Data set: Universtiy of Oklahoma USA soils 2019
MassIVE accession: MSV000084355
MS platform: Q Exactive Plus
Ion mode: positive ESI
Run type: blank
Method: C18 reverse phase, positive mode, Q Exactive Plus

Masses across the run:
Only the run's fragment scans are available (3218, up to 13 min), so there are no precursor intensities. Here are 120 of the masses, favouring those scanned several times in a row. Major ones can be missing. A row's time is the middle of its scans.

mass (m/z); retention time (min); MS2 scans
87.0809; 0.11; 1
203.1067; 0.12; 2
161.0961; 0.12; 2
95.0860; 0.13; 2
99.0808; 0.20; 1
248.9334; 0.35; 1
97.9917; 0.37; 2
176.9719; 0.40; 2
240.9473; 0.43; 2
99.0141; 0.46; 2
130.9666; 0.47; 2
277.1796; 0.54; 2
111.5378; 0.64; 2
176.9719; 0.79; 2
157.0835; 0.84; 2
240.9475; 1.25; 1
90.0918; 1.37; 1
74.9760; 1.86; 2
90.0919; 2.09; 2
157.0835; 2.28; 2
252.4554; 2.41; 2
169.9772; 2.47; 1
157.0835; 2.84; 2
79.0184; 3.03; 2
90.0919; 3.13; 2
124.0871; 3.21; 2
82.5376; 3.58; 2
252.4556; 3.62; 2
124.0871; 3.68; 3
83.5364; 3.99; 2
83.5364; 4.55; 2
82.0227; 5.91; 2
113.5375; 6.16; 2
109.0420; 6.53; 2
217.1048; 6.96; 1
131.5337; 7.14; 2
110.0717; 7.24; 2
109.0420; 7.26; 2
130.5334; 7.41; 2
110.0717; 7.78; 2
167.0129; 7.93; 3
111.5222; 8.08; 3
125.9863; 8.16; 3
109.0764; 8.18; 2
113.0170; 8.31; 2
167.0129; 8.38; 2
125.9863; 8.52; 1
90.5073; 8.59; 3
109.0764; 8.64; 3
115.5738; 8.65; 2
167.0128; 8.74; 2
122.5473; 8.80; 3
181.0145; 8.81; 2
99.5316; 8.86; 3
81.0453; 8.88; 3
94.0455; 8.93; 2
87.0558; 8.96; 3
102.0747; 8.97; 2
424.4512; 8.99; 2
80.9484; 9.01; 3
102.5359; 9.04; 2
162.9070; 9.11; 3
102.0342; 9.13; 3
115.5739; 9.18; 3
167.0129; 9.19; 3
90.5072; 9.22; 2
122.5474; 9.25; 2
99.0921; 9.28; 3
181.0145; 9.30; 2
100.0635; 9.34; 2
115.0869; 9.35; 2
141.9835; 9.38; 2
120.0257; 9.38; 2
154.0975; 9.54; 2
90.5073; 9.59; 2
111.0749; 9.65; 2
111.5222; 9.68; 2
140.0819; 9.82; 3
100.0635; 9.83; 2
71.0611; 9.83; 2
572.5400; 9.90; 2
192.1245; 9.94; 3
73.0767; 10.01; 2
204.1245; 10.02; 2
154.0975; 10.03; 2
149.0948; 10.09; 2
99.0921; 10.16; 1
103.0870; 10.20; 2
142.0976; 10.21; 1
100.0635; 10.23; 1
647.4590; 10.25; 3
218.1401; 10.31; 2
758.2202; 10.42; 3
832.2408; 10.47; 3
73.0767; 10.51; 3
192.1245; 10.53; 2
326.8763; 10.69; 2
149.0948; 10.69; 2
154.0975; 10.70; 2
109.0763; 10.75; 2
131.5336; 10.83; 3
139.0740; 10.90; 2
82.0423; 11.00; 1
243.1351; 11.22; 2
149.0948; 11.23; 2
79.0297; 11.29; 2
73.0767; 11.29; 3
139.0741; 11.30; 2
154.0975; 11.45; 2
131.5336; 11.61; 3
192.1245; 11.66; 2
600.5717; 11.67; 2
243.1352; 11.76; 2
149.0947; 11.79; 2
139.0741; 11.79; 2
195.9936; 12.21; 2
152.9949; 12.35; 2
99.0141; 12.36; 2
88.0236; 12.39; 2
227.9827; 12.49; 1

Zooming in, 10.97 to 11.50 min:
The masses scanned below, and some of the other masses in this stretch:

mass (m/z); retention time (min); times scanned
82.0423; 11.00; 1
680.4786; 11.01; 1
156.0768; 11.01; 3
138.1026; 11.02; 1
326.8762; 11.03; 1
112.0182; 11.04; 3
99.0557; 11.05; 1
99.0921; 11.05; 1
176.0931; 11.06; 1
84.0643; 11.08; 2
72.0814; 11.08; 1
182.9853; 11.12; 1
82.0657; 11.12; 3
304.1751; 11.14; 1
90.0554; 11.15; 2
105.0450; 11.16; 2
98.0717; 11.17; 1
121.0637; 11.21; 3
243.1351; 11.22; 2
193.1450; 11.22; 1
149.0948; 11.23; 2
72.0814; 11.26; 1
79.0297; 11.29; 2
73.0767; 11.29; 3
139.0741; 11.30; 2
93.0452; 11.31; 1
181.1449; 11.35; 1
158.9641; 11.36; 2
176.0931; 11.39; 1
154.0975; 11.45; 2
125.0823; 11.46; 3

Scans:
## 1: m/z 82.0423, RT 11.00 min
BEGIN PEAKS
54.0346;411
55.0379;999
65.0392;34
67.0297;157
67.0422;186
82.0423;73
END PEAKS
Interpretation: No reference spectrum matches. No formula scored well. By mass alone: 67.0297 C3H3N2+, 54.0346 C3H4N+.

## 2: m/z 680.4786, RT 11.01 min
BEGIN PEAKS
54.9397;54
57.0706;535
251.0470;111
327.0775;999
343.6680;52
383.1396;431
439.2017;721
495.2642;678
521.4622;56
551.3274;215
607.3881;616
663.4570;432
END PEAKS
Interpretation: [M+NH4]+ of C42H63O4P, probably Tris(2,4-di-tert-butylphenyl)phosphate, CC(C)(C)c1ccc(OP(=O)(Oc2ccc(C(C)(C)C)cc2C(C)(C)C)Oc2ccc(C(C)(C)C)cc2C(C)(C)C)c(C(C)(C)C)c1. (p = 0.70).
Possible structures for C42H63O4P [M+NH4]+ (probability):
  Tris(2,4-di-tert-butylphenyl)phosphate, CC(C)(C)c1ccc(OP(=O)(Oc2ccc(C(C)(C)C)cc2C(C)(C)C)Oc2ccc(C(C)(C)C)cc2C(C)(C)C)c(C(C)(C)C)c1, p=70%
  other, p=30%
Peak assignments:
  57.0706 C4H9+ from *C(C)(C)C
  251.0470 C12H12O4P+
  327.0775 C18H16O4P+
  383.1396 C22H24O4P+
  551.3274 C34H48O4P+
  663.4570 C42H64O4P+ (loss of NH3)

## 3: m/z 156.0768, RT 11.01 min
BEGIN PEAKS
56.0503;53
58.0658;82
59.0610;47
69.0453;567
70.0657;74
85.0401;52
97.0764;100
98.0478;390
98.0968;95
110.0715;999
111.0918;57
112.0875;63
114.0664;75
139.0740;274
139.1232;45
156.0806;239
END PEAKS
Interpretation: [M+H]+ of C6H9N3O2, probably histidine, NC(Cc1c[nH]cn1)C(=O)O. (p = 0.76).
Possible structures for C6H9N3O2 [M+H]+ (probability):
  histidine, NC(Cc1c[nH]cn1)C(=O)O, p=76%
  other, p=24%
Peak assignments:
  56.0503 C3H6N+
  58.0658 C3H8N+ (loss of C3H2N2O2)
  59.0610 C2H7N2+ (loss of C4H3NO2)
  69.0453 C3H5N2+ (loss of C3H5NO2)
  70.0657 C4H8N+ (loss of C2H2N2O2)
  85.0401 C3H5N2O+ (loss of C3H5NO)
  97.0764 C5H9N2+ (loss of CHNO2)
  110.0715 C5H8N3+ histidine immonium
  112.0875 C5H10N3+ (loss of CO2)
  114.0664 C4H8N3O+ (loss of C2H2O)
  139.0740 C6H9N3O+•

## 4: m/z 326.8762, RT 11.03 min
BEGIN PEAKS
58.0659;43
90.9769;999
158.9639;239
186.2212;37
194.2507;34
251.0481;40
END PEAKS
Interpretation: Likely inorganic or metal-containing ion. (p = 0.80)

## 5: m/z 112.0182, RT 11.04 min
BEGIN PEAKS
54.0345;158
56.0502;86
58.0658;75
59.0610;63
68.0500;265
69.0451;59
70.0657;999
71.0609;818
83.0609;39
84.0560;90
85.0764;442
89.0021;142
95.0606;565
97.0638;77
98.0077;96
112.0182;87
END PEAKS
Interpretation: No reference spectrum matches. No formula scored well.

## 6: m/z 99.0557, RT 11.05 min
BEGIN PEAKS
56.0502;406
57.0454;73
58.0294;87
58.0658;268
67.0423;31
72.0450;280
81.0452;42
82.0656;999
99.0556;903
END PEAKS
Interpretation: Likely formula C4H6N2O ([M+H]+, ion C4H7N2O+).

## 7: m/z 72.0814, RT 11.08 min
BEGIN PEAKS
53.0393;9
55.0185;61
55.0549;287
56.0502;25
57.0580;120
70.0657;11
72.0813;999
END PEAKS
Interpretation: Likely formula C4H9N ([M+H]+, ion C4H10N+). (p = 0.90).
Possible structures (probability):
  Pyrrolidine, C1CCNC1 as [M+H]+, p=42%
  1-amino-2-methylpropan-2-ol, CC(C)(O)CN as [M+H-H2O]+, p=5%
  other, p=53%
Peak assignments:
  55.0549 C4H7+ (loss of NH3)
  56.0502 C3H6N+ (loss of CH4)
  72.0813 C4H10N+ (precursor)

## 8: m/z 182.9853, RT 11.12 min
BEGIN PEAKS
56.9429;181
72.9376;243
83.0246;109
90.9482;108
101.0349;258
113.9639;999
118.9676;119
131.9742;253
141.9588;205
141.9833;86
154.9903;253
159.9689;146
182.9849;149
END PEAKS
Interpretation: Probably not a sample metabolite as such: iron adduct ion, FeC5H7N2O2+. (p = 0.89)

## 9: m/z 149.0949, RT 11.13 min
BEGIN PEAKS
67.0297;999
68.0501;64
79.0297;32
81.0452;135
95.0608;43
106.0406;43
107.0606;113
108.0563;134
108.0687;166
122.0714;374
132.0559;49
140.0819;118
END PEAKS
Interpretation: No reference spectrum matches. No formula scored well. By mass alone: 122.0714 C6H8N3+, 107.0606 C6H7N2+, 81.0452 C4H5N2+.

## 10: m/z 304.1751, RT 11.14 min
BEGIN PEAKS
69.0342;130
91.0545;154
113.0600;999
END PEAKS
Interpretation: [M+NH4]+ of C14H22O6, probably C=C(C)C(=O)OCCOCCOCCOC(=O)C(=C)C. (p = 0.75).
Possible structures for C14H22O6 [M+NH4]+ (probability):
  C=C(C)C(=O)OCCOCCOCCOC(=O)C(=C)C, p=75%
  other, p=25%
Peak assignments:
  69.0342 C4H5O+ from *C(=O)C(=C)C
  91.0545 C7H7+
  113.0600 C6H9O2+ from *CCOC(=O)C(=C)C

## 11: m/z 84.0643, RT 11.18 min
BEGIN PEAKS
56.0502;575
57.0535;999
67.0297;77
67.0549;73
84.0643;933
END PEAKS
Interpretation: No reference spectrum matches. No formula scored well. Precursor loses HCN to 57.0535.

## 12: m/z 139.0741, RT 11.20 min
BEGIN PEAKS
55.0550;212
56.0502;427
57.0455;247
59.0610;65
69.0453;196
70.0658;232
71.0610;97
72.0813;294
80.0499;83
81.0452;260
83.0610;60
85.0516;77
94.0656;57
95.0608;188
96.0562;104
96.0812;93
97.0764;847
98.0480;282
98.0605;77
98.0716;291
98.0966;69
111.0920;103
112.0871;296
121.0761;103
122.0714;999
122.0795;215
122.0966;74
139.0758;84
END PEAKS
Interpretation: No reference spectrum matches. No formula scored well. By mass alone: 122.0714 C6H8N3+, 98.0605 C5H8NO+, 97.0764 C5H9N2+, 95.0608 C5H7N2+, 94.0656 C6H8N+, 83.0610 C4H7N2+, 81.0452 C4H5N2+, 80.0499 C5H6N+, 72.0813 C4H10N+, 71.0610 C3H7N2+, 70.0658 C4H8N+, 69.0453 C3H5N2+, 59.0610 C2H7N2+, 55.0550 C4H7+. Possible markers: 70.0658 (proline immonium).

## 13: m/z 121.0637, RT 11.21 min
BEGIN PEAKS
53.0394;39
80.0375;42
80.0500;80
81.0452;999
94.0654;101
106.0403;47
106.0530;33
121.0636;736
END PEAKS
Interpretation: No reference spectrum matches. No formula scored well. By mass alone: 81.0452 C4H5N2+, 80.0500 C5H6N+.

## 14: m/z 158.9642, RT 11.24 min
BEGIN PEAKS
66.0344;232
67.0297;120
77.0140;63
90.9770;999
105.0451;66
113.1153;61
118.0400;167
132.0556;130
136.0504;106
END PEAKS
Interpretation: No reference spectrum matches. No formula scored well.

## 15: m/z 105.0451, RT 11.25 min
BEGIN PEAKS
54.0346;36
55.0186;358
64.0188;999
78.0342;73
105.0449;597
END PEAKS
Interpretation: Best ion formula, uncertain: C6H5N2+. This scan alone may not settle the call. (p = 0.89).
Peak assignments:
  64.0188 C4H2N+ (loss of C2H3N)
  78.0342 C5H4N+ (loss of HCN)
  105.0449 C6H5N2+ (precursor)

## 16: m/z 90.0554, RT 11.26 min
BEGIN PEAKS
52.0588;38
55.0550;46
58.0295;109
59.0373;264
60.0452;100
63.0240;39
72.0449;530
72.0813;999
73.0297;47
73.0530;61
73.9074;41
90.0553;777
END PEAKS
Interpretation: Best ion formula, uncertain: C3H8NO2+.

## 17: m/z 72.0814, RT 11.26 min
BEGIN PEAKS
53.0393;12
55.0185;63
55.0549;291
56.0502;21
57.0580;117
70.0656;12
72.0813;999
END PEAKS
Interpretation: Likely formula C4H9N ([M+H]+, ion C4H10N+). (p = 0.90).
Possible structures (probability):
  Pyrrolidine, C1CCNC1 as [M+H]+, p=42%
  1-amino-2-methylpropan-2-ol, CC(C)(O)CN as [M+H-H2O]+, p=5%
  other, p=53%
Peak assignments:
  55.0549 C4H7+ (loss of NH3)
  56.0502 C3H6N+ (loss of CH4)
  72.0813 C4H10N+ (precursor)

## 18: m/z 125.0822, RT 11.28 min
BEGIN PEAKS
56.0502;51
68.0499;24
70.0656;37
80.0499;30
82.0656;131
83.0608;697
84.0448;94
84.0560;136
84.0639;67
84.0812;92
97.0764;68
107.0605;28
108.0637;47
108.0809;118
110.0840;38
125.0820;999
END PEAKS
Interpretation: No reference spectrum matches. Candidate ion formulas, none certain: C5H9N4+ 0.68. If right, neutral C5H8N4, [M+H]+. Under C5H9N4+: assigned ions: 84.0560 C3H6N3+, 83.0608 C4H7N2+, 70.0656 C4H8N+, 56.0502 C3H6N+.

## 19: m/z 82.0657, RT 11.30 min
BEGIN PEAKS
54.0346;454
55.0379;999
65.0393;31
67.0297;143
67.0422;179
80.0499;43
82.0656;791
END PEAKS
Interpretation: Likely formula C5H7N ([M+H]+, ion C5H8N+).

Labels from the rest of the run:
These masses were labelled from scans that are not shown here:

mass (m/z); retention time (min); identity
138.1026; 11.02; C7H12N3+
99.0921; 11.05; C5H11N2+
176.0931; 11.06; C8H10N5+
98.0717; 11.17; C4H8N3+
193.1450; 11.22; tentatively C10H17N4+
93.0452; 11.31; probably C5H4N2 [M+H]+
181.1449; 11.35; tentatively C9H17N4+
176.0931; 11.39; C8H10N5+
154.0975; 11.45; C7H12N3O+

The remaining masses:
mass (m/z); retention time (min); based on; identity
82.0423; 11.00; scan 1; no label
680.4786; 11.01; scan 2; likely Tris(2,4-di-tert-butylphenyl)phosphate, C42H63O4P [M+NH4]+, usually a lab contaminant
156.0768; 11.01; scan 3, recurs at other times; likely histidine, C6H9N3O2 [M+H]+ (perhaps background, or a peak's tail)
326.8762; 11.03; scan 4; probably an inorganic or metal-containing ion
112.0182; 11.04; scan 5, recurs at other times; no label (perhaps background, or a peak's tail)
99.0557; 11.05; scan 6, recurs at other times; probably C4H6N2O [M+H]+ (perhaps background, or a peak's tail)
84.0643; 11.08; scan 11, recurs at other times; no label (perhaps background, or a peak's tail)
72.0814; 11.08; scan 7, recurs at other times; probably C4H9N [M+H]+ (perhaps background, or a peak's tail)
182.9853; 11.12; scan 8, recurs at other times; probably an iron adduct ion (perhaps background, or a peak's tail)
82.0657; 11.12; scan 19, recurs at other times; probably C5H7N [M+H]+ (perhaps background, or a peak's tail)
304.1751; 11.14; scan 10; likely C=C(C)C(=O)OCCOCCOCCOC(=O)C(=C)C, C14H22O6 [M+NH4]+, usually a lab contaminant
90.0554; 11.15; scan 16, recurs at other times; tentatively C3H8NO2+ (perhaps background, or a peak's tail)
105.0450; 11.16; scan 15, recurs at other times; tentatively C6H5N2+ (perhaps background, or a peak's tail)
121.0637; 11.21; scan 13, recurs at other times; no label (perhaps background, or a peak's tail)
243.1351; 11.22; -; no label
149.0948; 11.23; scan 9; no label
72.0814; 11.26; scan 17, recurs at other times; probably C4H9N [M+H]+ (perhaps background, or a peak's tail)
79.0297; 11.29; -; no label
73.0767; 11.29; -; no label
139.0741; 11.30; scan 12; no label
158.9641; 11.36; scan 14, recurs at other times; no label (perhaps background, or a peak's tail)
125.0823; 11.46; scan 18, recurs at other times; no label (perhaps background, or a peak's tail)